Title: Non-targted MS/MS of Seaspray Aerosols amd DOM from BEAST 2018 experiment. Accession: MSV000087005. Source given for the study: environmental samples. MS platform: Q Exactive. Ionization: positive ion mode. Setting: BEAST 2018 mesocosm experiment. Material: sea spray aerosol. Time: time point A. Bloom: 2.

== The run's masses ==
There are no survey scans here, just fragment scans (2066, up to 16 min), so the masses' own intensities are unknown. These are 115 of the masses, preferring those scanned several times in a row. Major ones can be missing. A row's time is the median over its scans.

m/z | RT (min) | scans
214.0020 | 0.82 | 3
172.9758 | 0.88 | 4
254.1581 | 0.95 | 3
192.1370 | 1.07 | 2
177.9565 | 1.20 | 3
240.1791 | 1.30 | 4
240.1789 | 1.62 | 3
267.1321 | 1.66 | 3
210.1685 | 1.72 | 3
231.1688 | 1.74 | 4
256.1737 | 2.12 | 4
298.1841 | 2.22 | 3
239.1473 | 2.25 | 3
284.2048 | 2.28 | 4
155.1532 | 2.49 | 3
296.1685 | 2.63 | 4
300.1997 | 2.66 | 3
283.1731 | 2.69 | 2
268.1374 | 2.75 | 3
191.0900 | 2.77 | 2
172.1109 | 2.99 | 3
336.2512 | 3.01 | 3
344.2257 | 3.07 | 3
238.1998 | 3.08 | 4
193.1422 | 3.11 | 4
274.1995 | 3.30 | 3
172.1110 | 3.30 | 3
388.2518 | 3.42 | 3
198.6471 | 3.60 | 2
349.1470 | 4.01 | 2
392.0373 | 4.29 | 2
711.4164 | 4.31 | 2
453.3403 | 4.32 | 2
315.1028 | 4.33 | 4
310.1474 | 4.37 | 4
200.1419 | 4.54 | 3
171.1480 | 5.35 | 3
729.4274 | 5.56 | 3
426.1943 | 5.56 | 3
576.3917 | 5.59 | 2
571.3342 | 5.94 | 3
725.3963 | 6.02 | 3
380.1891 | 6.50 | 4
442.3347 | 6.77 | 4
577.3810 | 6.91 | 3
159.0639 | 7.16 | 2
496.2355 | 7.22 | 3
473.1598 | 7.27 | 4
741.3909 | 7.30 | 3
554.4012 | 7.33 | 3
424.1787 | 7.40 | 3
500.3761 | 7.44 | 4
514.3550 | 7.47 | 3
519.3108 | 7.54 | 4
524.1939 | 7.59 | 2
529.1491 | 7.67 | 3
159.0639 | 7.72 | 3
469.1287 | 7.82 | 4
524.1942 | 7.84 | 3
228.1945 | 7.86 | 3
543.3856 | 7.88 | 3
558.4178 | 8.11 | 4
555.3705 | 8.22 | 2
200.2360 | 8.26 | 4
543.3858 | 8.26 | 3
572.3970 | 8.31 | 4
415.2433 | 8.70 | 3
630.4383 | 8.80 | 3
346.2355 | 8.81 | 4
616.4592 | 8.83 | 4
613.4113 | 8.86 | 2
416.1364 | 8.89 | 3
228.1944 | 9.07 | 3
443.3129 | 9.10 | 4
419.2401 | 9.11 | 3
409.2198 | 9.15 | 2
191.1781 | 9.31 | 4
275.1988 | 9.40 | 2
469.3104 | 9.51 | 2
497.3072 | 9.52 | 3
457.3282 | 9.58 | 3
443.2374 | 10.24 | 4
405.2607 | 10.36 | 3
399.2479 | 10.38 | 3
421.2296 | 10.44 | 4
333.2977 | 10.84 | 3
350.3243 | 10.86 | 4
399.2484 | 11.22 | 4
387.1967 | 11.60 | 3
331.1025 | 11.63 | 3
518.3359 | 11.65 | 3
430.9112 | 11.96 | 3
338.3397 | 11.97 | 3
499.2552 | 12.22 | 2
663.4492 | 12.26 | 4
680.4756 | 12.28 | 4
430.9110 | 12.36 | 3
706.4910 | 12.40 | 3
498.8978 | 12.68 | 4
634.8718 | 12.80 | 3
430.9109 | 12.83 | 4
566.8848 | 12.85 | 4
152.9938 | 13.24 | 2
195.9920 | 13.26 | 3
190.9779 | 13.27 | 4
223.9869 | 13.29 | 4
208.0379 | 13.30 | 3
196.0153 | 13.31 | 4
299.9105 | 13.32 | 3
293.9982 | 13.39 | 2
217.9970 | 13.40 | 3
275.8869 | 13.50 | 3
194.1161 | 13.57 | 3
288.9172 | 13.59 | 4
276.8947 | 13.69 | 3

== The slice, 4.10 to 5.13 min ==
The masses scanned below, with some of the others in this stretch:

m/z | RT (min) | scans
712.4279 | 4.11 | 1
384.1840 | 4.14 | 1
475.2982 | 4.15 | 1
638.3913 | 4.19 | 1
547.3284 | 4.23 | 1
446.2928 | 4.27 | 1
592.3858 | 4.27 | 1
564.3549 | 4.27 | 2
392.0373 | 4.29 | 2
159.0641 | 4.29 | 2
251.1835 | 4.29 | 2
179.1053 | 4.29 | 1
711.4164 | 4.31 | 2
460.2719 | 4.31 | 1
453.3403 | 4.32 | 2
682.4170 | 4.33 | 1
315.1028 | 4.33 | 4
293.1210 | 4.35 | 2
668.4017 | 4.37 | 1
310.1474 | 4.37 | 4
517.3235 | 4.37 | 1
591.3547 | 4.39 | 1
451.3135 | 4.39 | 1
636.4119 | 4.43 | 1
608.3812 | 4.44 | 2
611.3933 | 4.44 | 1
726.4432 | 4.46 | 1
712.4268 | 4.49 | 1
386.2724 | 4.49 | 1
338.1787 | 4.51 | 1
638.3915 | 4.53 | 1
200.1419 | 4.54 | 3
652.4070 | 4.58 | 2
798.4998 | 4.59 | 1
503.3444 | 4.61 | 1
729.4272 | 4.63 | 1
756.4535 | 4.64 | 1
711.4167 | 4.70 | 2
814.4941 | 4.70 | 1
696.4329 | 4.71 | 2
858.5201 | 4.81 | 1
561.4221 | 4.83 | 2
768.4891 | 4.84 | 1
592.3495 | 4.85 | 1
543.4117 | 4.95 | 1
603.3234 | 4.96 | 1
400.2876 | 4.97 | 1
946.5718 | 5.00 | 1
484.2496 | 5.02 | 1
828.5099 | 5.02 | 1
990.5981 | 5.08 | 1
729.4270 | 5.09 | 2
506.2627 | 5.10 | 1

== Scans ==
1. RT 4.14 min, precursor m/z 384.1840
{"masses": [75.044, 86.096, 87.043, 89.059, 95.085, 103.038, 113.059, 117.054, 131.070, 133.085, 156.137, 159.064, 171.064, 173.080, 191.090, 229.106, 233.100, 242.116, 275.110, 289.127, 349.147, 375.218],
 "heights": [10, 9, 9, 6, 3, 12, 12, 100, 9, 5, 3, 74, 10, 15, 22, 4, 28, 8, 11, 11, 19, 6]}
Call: Likely formula C15H26O10 ([M+NH4]+, ion C15H30NO10+). Estimated probability 0.97. Class: Glycerolipids.
Candidates for C15H26O10 [M+NH4]+, with the chance of each: CC(=O)OCC(O)COCC(COCC(O)COC(C)=O)OC(C)=O (0.12); none of these (0.88)
Fragment ions: 75.044: C3H7O2+; 87.043: C4H7O2+; 89.059: C4H9O2+; 103.038: C4H7O3+; 113.059: C6H9O2+; 117.054: C5H9O3+; 131.070: C6H11O3+; 133.085: C6H13O3+; 159.064: C7H11O4+; 171.064: C8H11O4+; 173.080: C8H13O4+; 191.090: C8H15O5+; 233.100: C10H17O6+; 275.110: C12H19O7+; 289.127: C13H21O7+; 349.147: C15H25O9+ (loss of H2O + NH3)

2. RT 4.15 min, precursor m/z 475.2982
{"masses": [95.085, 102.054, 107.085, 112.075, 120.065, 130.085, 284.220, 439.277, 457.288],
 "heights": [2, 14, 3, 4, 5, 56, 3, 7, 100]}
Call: Ion formula probably C23H43N2O8+. Estimated probability 0.64.
Fragment ions: 102.054: C4H8NO2+; 120.065: C4H10NO3+; 130.085: C6H12NO2+; 439.277: C23H39N2O6+ (loss of 2 H2O); 457.288: C23H41N2O7+ (loss of H2O)

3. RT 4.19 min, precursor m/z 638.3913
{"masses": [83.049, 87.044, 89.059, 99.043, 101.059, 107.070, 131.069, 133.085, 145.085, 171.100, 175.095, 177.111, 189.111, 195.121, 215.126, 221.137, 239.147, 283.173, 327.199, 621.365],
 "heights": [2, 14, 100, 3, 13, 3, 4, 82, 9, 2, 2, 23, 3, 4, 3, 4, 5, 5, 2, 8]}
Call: Likely formula C27H56O15 ([M+NH4]+, ion C27H60NO15+). Estimated probability 0.96. Class: Glycerolipids.
Candidates for C27H56O15 [M+NH4]+, with the chance of each: OCCOCCOCCOCCOCCOCCOCCOCCOCCOCCOCCOCOCCOCCO (0.11); OCCOCCOCCOCCOCCOCCOCC(O)COCCOCCOCCOCCOCCOCCO (in silico) (0.10); none of these (0.79)
Fragment ions: 87.044: C4H7O2+; 89.059: C4H9O2+; 101.059: C5H9O2+; 133.085: C6H13O3+; 145.085: C7H13O3+; 177.111: C8H17O4+; 239.147: C10H23O6+; 283.173: C12H27O7+; 621.365: C27H57O15+ (loss of NH3)

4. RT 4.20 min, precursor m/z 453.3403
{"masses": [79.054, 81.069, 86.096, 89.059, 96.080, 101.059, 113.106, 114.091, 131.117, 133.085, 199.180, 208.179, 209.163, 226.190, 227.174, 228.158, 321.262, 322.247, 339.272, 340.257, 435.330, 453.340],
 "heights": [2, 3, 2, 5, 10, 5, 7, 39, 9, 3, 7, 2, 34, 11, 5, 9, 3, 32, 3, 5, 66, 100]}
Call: Composition C24H45N4O4+; not identified further. Estimated probability 0.99.
Fragment ions: 81.069: C6H9+; 96.080: C6H10N+; 101.059: C5H9O2+; 113.106: C6H13N2+; 114.091: C6H12NO+; 131.117: C6H15N2O+; 199.180: C11H23N2O+; 209.163: C12H21N2O+; 226.190: C12H24N3O+; 227.174: C12H23N2O2+; 228.158: C12H22NO3+; 322.247: C18H32N3O2+; 339.272: C18H35N4O2+; 340.257: C18H34N3O3+; 435.330: C24H43N4O3+ (loss of H2O); 453.340: C24H45N4O4+ precursor

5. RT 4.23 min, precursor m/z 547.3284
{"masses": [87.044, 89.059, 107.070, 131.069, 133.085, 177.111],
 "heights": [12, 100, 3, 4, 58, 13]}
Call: Likely dodecaethylene glycol, OCCOCCOCCOCCOCCOCCOCCOCCOCCOCCOCCOCCO (C24H50O13, [M+H]+). Estimated probability 0.84.
Candidates for C24H50O13 [M+H]+, with the chance of each: dodecaethylene glycol, OCCOCCOCCOCCOCCOCCOCCOCCOCCOCCOCCOCCO (0.84); none of these (0.16)
Fragment ions: 87.044: C4H7O2+; 89.059: C4H9O2+; 133.085: C6H13O3+; 177.111: C8H17O4+

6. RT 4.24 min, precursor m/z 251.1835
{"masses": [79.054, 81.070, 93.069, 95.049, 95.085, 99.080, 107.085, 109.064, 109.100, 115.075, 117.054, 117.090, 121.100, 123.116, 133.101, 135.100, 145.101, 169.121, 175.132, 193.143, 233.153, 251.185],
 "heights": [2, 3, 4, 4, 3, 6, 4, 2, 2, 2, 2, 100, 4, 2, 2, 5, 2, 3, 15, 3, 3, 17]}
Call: Likely formula C12H26O5 ([M+H]+, ion C12H27O5+). Estimated probability 0.98.
Candidates for C12H26O5 [M+H]+, with the chance of each: Tetrapropylene glycol, CC(O)COC(C)COC(C)COC(C)CO (0.16); 3-[3-[3-(3-hydroxypropoxy)propoxy]propoxy]propan-1-ol, OCCCOCCCOCCCOCCCO (0.07); CC(O)COC(C)COCC(C)OCC(C)O (0.06); CC(O)COCC(C)OC(C)COCC(C)O (0.04); none of these (0.67)
Fragment ions: 95.049: C6H7O+; 99.080: C6H11O+; 117.090: C6H13O2+; 121.100: C9H13+; 135.100: C6H15O3+; 175.132: C9H19O3+ (loss of C3H8O2); 251.185: C12H27O5+ precursor

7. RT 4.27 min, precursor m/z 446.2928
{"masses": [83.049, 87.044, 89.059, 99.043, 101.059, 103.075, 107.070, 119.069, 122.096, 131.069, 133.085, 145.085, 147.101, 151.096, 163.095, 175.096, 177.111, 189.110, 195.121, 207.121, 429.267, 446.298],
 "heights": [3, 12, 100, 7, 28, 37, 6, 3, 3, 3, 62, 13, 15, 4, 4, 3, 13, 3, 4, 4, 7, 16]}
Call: Likely formula C19H40O10 ([M+NH4]+, ion C19H44NO10+). Estimated probability 0.97.
Candidates for C19H40O10 [M+NH4]+, with the chance of each: nonaethylene glycol monomethyl ether, COCCOCCOCCOCCOCCOCCOCCOCCOCCO (0.24); CC(O)COCCOCCOCCOCCOCCOCCOCCOCCO (0.06); none of these (0.70)
Fragment ions: 87.044: C4H7O2+; 89.059: C4H9O2+; 99.043: C5H7O2+; 101.059: C5H9O2+; 103.075: C5H11O2+; 107.070: C4H11O3+; 133.085: C6H13O3+; 145.085: C7H13O3+; 147.101: C7H15O3+; 151.096: C6H15O4+; 163.095: C7H15O4+; 177.111: C8H17O4+; 195.121: C8H19O5+; 429.267: C19H41O10+ (loss of NH3); 446.298: C19H44NO10+ precursor

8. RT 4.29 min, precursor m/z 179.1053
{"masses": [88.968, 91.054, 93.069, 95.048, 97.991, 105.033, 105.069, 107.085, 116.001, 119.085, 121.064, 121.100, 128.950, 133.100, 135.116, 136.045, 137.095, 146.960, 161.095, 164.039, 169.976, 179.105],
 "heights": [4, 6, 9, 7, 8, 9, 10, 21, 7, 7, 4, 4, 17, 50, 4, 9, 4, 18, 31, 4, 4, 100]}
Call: Composition C11H15O2+; not identified further. Estimated probability 1.00.
Fragment ions: 91.054: C7H7+ (loss of C4H8O2); 93.069: C7H9+ (loss of C4H6O2); 95.048: C6H7O+ (loss of C5H8O); 105.033: C7H5O+ (loss of C4H10O); 105.069: C8H9+ (loss of C3H6O2); 107.085: C8H11+ (loss of C3H4O2); 119.085: C9H11+ (loss of C2H4O2); 121.064: C8H9O+ (loss of C3H6O); 121.100: C9H13+ (loss of C2H2O2); 133.100: C10H13+ (loss of CH2O2); 135.116: C10H15+ (loss of CO2); 137.095: C9H13O+ (loss of C2H2O); 161.095: C11H13O+ (loss of H2O); 179.105: C11H15O2+ precursor

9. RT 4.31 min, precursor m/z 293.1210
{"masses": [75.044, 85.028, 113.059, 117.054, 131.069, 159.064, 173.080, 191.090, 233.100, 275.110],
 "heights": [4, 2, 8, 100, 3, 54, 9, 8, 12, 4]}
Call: Likely formula C12H20O8 ([M+H]+, ion C12H21O8+). Estimated probability 1.00.
Candidates for C12H20O8 [M+H]+, with the chance of each: [3-(2,3-diacetyloxypropoxy)-2-hydroxypropyl] acetate, CC(=O)OCC(O)COCC(COC(C)=O)OC(C)=O (0.18); CC(=O)OCC(COCC(CO)OC(C)=O)OC(C)=O (0.15); [2-(2,3-diacetyloxypropoxy)-3-hydroxypropyl] acetate, CC(=O)OCC(CO)OCC(COC(C)=O)OC(C)=O (0.10); none of these (0.57)
Fragment ions: 113.059: C6H9O2+; 117.054: C5H9O3+; 159.064: C7H11O4+; 173.080: C8H13O4+; 191.090: C8H15O5+; 233.100: C10H17O6+ (loss of C2H4O2)

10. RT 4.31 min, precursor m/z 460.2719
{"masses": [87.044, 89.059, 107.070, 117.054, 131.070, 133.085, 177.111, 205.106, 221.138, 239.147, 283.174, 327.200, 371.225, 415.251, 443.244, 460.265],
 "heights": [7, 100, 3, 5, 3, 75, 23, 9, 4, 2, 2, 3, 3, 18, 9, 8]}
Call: Likely formula C19H38O11 ([M+NH4]+, ion C19H42NO11+). Estimated probability 0.94.
Candidates for C19H38O11 [M+NH4]+, with the chance of each: O=COCCOCCOCCOCCOCCOCCOCCOCCOCCO (in silico) (0.18); O=C(O)CCOCCOCCOCCOCCOCCOCCOCCOCCO (0.12); none of these (0.70)
Fragment ions: 87.044: C4H7O2+; 89.059: C4H9O2+; 117.054: C5H9O3+; 133.085: C6H13O3+; 177.111: C8H17O4+; 205.106: C9H17O5+; 221.138: C10H21O5+; 415.251: C18H39O10+ (loss of CH3NO)

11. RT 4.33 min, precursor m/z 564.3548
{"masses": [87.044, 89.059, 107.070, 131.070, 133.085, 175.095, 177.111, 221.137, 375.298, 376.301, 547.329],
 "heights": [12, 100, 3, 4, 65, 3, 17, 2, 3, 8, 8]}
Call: Comes out with scan 5, and together they fit one molecule, C24H50O13, as [M+H]+ there and [M+NH4]+ here. C24H50O13, [M+NH4]+: dodecaethylene glycol or an isomer (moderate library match). OCCOCCOCCOCCOCCOCCOCCOCCOCCOCCOCCOCCO.
Fragment ions: 87.044: C4H7O2+; 89.059: C4H9O2+; 131.070: C6H11O3+; 133.085: C6H13O3+; 175.095: C8H15O4+; 177.111: C8H17O4+; 221.137: C10H21O5+; 547.329: C24H51O13+ (loss of NH3)

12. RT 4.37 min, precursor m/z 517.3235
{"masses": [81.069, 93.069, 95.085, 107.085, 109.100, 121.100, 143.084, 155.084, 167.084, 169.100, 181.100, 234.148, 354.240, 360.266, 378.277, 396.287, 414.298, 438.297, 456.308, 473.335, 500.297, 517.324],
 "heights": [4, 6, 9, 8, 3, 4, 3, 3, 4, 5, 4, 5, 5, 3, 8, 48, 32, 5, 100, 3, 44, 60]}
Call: Composition C29H45N2O6+; not identified further. Estimated probability 0.99.
Fragment ions: 81.069: C6H9+; 93.069: C7H9+; 95.085: C7H11+; 107.085: C8H11+; 169.100: C13H13+; 181.100: C14H13+; 234.148: C14H20NO2+; 354.240: C23H32NO2+; 378.277: C26H36NO+; 396.287: C26H38NO2+; 414.298: C26H40NO3+; 438.297: C28H40NO3+ (loss of CH5NO3); 456.308: C28H42NO4+ (loss of CH3NO2); 500.297: C29H42NO6+ (loss of NH3); 517.324: C29H45N2O6+ precursor

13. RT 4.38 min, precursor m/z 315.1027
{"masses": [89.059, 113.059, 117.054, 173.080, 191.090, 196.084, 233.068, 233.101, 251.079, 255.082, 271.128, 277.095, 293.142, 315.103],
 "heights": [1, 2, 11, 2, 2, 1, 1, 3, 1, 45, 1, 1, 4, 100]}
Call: Appears at about the same time as scan 9, and the two masses fit one molecule, C12H20O8, as [M+H]+ there and [M+Na]+ here. So this ion is probably C12H20NaO8+.
Candidates for C12H20O8 [M+Na]+, with the chance of each: [3-(2,3-diacetyloxypropoxy)-2-hydroxypropyl] acetate, CC(=O)OCC(O)COCC(COC(C)=O)OC(C)=O (0.33); CC(=O)OCC(COCC(CO)OC(C)=O)OC(C)=O (0.16); [2-(2,3-diacetyloxypropoxy)-3-hydroxypropyl] acetate, CC(=O)OCC(CO)OCC(COC(C)=O)OC(C)=O (0.09); [3-acetyloxy-2-(2-acetyloxy-1-methoxyethoxy)propyl] acetate, COC(COC(C)=O)OC(COC(C)=O)COC(C)=O (0.03); none of these (0.39)
Fragment ions: 117.054: C5H9O3+; 173.080: C8H13O4+; 233.101: C10H17O6+ (loss of C2H3NaO2); 255.082: C10H16NaO6+ (loss of C2H4O2); 315.103: C12H20NaO8+ precursor

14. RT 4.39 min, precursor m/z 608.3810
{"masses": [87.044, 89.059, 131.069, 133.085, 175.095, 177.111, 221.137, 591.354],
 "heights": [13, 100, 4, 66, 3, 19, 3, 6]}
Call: Formula C26H54O14, ion [M+NH4]+. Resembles HO-PEG13-OH (OCCOCCOCCOCCOCCOCCOCCOCCOCCOCCOCCOCCOCCO) but not peak for peak; possibly an isomer.
Fragment ions: 87.044: C4H7O2+; 89.059: C4H9O2+; 133.085: C6H13O3+; 177.111: C8H17O4+; 221.137: C10H21O5+; 591.354: C26H55O14+ (loss of NH3)

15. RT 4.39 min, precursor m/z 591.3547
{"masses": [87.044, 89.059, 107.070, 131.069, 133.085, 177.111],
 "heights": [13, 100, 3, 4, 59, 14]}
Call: Appears at about the same time as scan 14, and the two masses fit one molecule, C26H54O14, as [M+NH4]+ there and [M+H]+ here. Level 2: HO-PEG13-OH | C26H54O14 | [M+H]+ | OCCOCCOCCOCCOCCOCCOCCOCCOCCOCCOCCOCCOCCO Stereochemistry is not determined.
Fragment ions: 87.044: C4H7O2+; 89.059: C4H9O2+; 131.069: C6H11O3+; 133.085: C6H13O3+; 177.111: C8H17O4+

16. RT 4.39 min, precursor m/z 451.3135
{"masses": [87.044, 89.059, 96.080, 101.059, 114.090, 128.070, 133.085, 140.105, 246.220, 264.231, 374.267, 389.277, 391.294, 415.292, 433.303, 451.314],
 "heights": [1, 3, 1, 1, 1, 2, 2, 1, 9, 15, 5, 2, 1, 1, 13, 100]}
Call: Composition C25H43N2O5+; not identified further. Estimated probability 0.98.
Fragment ions: 96.080: C6H10N+; 101.059: C5H9O2+; 114.090: C6H12NO+; 128.070: C6H10NO2+; 140.105: C8H14NO+; 246.220: C17H28N+; 264.231: C17H30NO+; 374.267: C23H36NO3+ (loss of C2H7NO2); 389.277: C23H37N2O3+ (loss of C2H6O2); 391.294: C23H39N2O3+ (loss of C2H4O2); 415.292: C25H39N2O3+ (loss of 2 H2O); 433.303: C25H41N2O4+ (loss of H2O); 451.314: C25H43N2O5+ precursor

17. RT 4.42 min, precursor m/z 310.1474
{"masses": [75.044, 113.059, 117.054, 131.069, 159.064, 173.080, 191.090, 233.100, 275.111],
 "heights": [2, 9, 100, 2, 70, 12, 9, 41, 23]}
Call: Elutes with scan 9, and the two masses fit one molecule, C12H20O8, as [M+H]+ there and [M+NH4]+ here. So this ion is probably C12H24NO8+.
Fragment ions: 113.059: C6H9O2+; 117.054: C5H9O3+; 159.064: C7H11O4+; 173.080: C8H13O4+; 191.090: C8H15O5+; 233.100: C10H17O6+ (loss of C2H7NO2); 275.111: C12H19O7+ (loss of H2O + NH3)

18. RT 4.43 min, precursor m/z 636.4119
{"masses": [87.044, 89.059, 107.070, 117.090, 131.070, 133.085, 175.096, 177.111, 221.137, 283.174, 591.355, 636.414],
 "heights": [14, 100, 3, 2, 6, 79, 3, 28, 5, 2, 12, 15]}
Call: Likely formula C28H58O14 ([M+NH4]+, ion C28H62NO14+). Estimated probability 0.94.
Candidates for C28H58O14 [M+NH4]+, with the chance of each: CCOCCOCCOCCOCCOCCOCCOCCOCCOCCOCCOCCOCCOCCO (0.19); OCCOCCOCCOCCOCCOCCOCCCCOCCOCCOCCOCCOCCOCCO (in silico) (0.13); none of these (0.68)
Fragment ions: 87.044: C4H7O2+; 89.059: C4H9O2+; 131.070: C6H11O3+; 133.085: C6H13O3+; 177.111: C8H17O4+; 221.137: C10H21O5+; 591.355: C26H55O14+ (loss of C2H7N); 636.414: C28H62NO14+ precursor

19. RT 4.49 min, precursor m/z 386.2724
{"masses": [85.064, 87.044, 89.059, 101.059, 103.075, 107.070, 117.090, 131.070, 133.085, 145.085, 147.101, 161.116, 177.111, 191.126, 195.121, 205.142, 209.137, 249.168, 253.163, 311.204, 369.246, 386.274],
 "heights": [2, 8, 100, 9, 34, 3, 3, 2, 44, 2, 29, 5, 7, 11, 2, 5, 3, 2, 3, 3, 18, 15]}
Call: Likely formula C17H36O8 ([M+NH4]+, ion C17H40NO8+). Estimated probability 0.96. Class: Organooxygen compounds.
Fragment ions: 87.044: C4H7O2+; 89.059: C4H9O2+; 101.059: C5H9O2+; 103.075: C5H11O2+; 133.085: C6H13O3+; 147.101: C7H15O3+; 161.116: C8H17O3+; 177.111: C8H17O4+; 191.126: C9H19O4+; 205.142: C10H21O4+; 369.246: C17H37O8+ (loss of NH3); 386.274: C17H40NO8+ precursor

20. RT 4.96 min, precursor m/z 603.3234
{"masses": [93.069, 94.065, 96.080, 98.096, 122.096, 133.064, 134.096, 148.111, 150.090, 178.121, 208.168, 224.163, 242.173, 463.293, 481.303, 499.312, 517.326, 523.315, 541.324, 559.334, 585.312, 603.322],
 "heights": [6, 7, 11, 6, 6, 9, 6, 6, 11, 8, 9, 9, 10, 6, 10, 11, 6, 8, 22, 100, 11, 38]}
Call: Ion formula probably C32H47N2O9+. Estimated probability 0.59.
Fragment ions: 93.069: C7H9+; 94.065: C6H8N+; 96.080: C6H10N+; 98.096: C6H12N+; 122.096: C8H12N+; 133.064: C9H9O+; 134.096: C9H12N+; 148.111: C10H14N+; 150.090: C9H12NO+; 178.121: C11H16NO+; 208.168: C13H22NO+; 224.163: C13H22NO2+; 242.173: C13H24NO3+; 463.293: C29H39N2O3+; 481.303: C29H41N2O4+; 499.312: C29H43N2O5+; 523.315: C31H43N2O5+ (loss of CH4O4); 541.324: C31H45N2O6+ (loss of CH2O3); 559.334: C31H47N2O7+ (loss of CO2); 585.312: C32H45N2O8+ (loss of H2O); 603.322: C32H47N2O9+ precursor

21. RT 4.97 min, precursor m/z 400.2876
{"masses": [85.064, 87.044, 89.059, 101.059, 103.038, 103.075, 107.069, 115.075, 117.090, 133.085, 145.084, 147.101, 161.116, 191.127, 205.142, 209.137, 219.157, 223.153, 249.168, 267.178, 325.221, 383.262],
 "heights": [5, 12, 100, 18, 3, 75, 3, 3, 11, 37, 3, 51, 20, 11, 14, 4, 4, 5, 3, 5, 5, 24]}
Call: Likely formula C18H38O8 ([M+NH4]+, ion C18H42NO8+). Estimated probability 0.85. Class: Organooxygen compounds.
Fragment ions: 85.064: C5H9O+; 87.044: C4H7O2+; 89.059: C4H9O2+; 101.059: C5H9O2+; 103.075: C5H11O2+; 117.090: C6H13O2+; 133.085: C6H13O3+; 147.101: C7H15O3+; 161.116: C8H17O3+; 191.127: C9H19O4+; 205.142: C10H21O4+; 209.137: C9H21O5+; 223.153: C10H23O5+; 267.178: C12H27O6+; 325.221: C15H33O7+ (loss of C3H9NO); 383.262: C18H39O8+ (loss of NH3)

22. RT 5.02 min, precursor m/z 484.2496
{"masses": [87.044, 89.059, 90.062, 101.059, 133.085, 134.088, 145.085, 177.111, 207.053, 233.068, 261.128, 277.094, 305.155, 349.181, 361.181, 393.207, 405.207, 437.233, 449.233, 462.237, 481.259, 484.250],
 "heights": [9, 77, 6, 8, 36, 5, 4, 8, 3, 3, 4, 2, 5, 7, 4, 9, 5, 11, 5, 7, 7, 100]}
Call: Low-mass fragments fit 145.085 C7H13O3+, 133.085 C6H13O3+, 101.059 C5H9O2+, 89.059 C4H9O2+, 87.044 C4H7O2+. Possible markers: 133.085 (polyethylene glycol unit), 89.059 (polyethylene glycol unit).

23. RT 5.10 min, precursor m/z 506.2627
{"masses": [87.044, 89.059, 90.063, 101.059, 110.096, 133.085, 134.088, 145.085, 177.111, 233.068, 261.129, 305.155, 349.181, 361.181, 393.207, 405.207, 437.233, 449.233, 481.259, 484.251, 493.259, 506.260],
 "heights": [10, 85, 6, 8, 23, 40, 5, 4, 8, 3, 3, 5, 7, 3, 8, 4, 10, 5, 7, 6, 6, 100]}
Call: Low-mass fragments fit 133.085 C6H13O3+, 110.096 C7H12N+, 101.059 C5H9O2+, 89.059 C4H9O2+, 87.044 C4H7O2+. Possible markers: 133.085 (polyethylene glycol unit), 89.059 (polyethylene glycol unit).

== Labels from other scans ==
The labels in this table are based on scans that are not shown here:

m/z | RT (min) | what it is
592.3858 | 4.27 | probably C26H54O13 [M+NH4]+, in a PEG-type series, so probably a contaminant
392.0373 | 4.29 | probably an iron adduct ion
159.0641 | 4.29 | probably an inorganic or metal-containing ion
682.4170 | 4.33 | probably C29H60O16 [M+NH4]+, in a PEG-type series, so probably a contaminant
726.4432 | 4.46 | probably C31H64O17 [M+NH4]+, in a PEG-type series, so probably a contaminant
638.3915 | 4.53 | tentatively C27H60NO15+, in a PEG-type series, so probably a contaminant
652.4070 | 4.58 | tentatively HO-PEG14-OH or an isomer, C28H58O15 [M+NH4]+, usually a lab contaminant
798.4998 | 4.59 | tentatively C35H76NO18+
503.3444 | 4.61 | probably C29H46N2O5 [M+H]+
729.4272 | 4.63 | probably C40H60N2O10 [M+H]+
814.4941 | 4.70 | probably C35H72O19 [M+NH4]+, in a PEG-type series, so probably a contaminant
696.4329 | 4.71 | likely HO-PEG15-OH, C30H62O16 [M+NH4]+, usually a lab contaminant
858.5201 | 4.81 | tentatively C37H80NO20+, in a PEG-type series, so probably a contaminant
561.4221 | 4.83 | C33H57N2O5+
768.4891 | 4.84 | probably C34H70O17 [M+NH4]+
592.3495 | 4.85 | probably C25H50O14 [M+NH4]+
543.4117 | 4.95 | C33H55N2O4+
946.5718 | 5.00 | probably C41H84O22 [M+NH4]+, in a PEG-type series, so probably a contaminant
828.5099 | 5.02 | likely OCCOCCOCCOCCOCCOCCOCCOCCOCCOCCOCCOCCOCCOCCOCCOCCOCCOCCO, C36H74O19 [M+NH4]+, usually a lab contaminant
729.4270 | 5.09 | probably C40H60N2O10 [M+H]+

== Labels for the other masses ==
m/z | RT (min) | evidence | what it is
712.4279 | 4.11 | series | likely an ethoxylated polymer, one of a series 44.026 Da apart in neutral mass
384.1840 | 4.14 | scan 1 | probably C15H26O10 [M+NH4]+
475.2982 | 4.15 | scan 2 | tentatively C23H43N2O8+
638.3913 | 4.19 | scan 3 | probably C27H56O15 [M+NH4]+, in a PEG-type series, so probably a contaminant
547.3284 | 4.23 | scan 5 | likely dodecaethylene glycol, C24H50O13 [M+H]+, usually a lab contaminant
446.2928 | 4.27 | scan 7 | probably C19H40O10 [M+NH4]+
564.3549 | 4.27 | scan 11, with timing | probably [M+NH4]+ of the molecule that gives 547.3284 (likely dodecaethylene glycol), usually a lab contaminant
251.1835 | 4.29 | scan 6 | probably C12H26O5 [M+H]+
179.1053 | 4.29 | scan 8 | C11H15O2+
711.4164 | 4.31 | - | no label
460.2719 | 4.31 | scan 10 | probably C19H38O11 [M+NH4]+, in a PEG-type series, so probably a contaminant
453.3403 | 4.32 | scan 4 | C24H45N4O4+
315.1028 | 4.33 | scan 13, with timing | probably [M+Na]+ of the molecule that gives 293.1210 (C12H20O8)
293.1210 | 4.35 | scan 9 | probably C12H20O8 [M+H]+
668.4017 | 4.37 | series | likely an ethoxylated polymer, one of a series 44.026 Da apart in neutral mass
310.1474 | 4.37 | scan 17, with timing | probably [M+NH4]+ of the molecule that gives 293.1210 (C12H20O8)
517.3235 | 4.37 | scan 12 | C29H45N2O6+
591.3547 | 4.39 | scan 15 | putatively HO-PEG13-OH, C26H54O14 [M+H]+, usually a lab contaminant
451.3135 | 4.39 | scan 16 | C25H43N2O5+
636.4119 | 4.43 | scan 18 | probably C28H58O14 [M+NH4]+, in a PEG-type series, so probably a contaminant
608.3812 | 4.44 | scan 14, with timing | probably [M+NH4]+ of the molecule that gives 591.3547 (putatively HO-PEG13-OH), usually a lab contaminant
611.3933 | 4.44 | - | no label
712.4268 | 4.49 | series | likely an ethoxylated polymer, one of a series 44.026 Da apart in neutral mass
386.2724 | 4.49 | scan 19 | probably C17H36O8 [M+NH4]+, in a PEG-type series, so probably a contaminant
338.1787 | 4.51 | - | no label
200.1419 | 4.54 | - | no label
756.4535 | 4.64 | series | likely an ethoxylated polymer, one of a series 44.026 Da apart in neutral mass
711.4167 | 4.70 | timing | probably [M+H-H2O]+ of the molecule that gives 729.4272 (C40H60N2O10)
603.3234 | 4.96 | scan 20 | tentatively C32H47N2O9+
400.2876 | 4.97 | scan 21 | probably C18H38O8 [M+NH4]+, in a PEG-type series, so probably a contaminant
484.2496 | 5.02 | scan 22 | no label
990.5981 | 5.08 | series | likely an ethoxylated polymer, one of a series 44.026 Da apart in neutral mass
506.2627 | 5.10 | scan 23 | no label

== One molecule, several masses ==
- At 4.23 min, 2 masses probably come from one molecule, likely dodecaethylene glycol (C24H50O13), usually a lab contaminant: 547.3284 [M+H]+ and 564.3549 [M+NH4]+.
- At 4.35 min, 3 masses probably come from one molecule, C12H20O8: 293.1210 [M+H]+, 315.1028 [M+Na]+ and 310.1474 [M+NH4]+.
- At 4.39 min, 2 masses probably come from one molecule, putatively HO-PEG13-OH (C26H54O14), usually a lab contaminant: 591.3547 [M+H]+ and 608.3812 [M+NH4]+.
- At 4.63 min, 2 masses probably come from one molecule, C40H60N2O10: 729.4272 [M+H]+ and 711.4167 [M+H-H2O]+.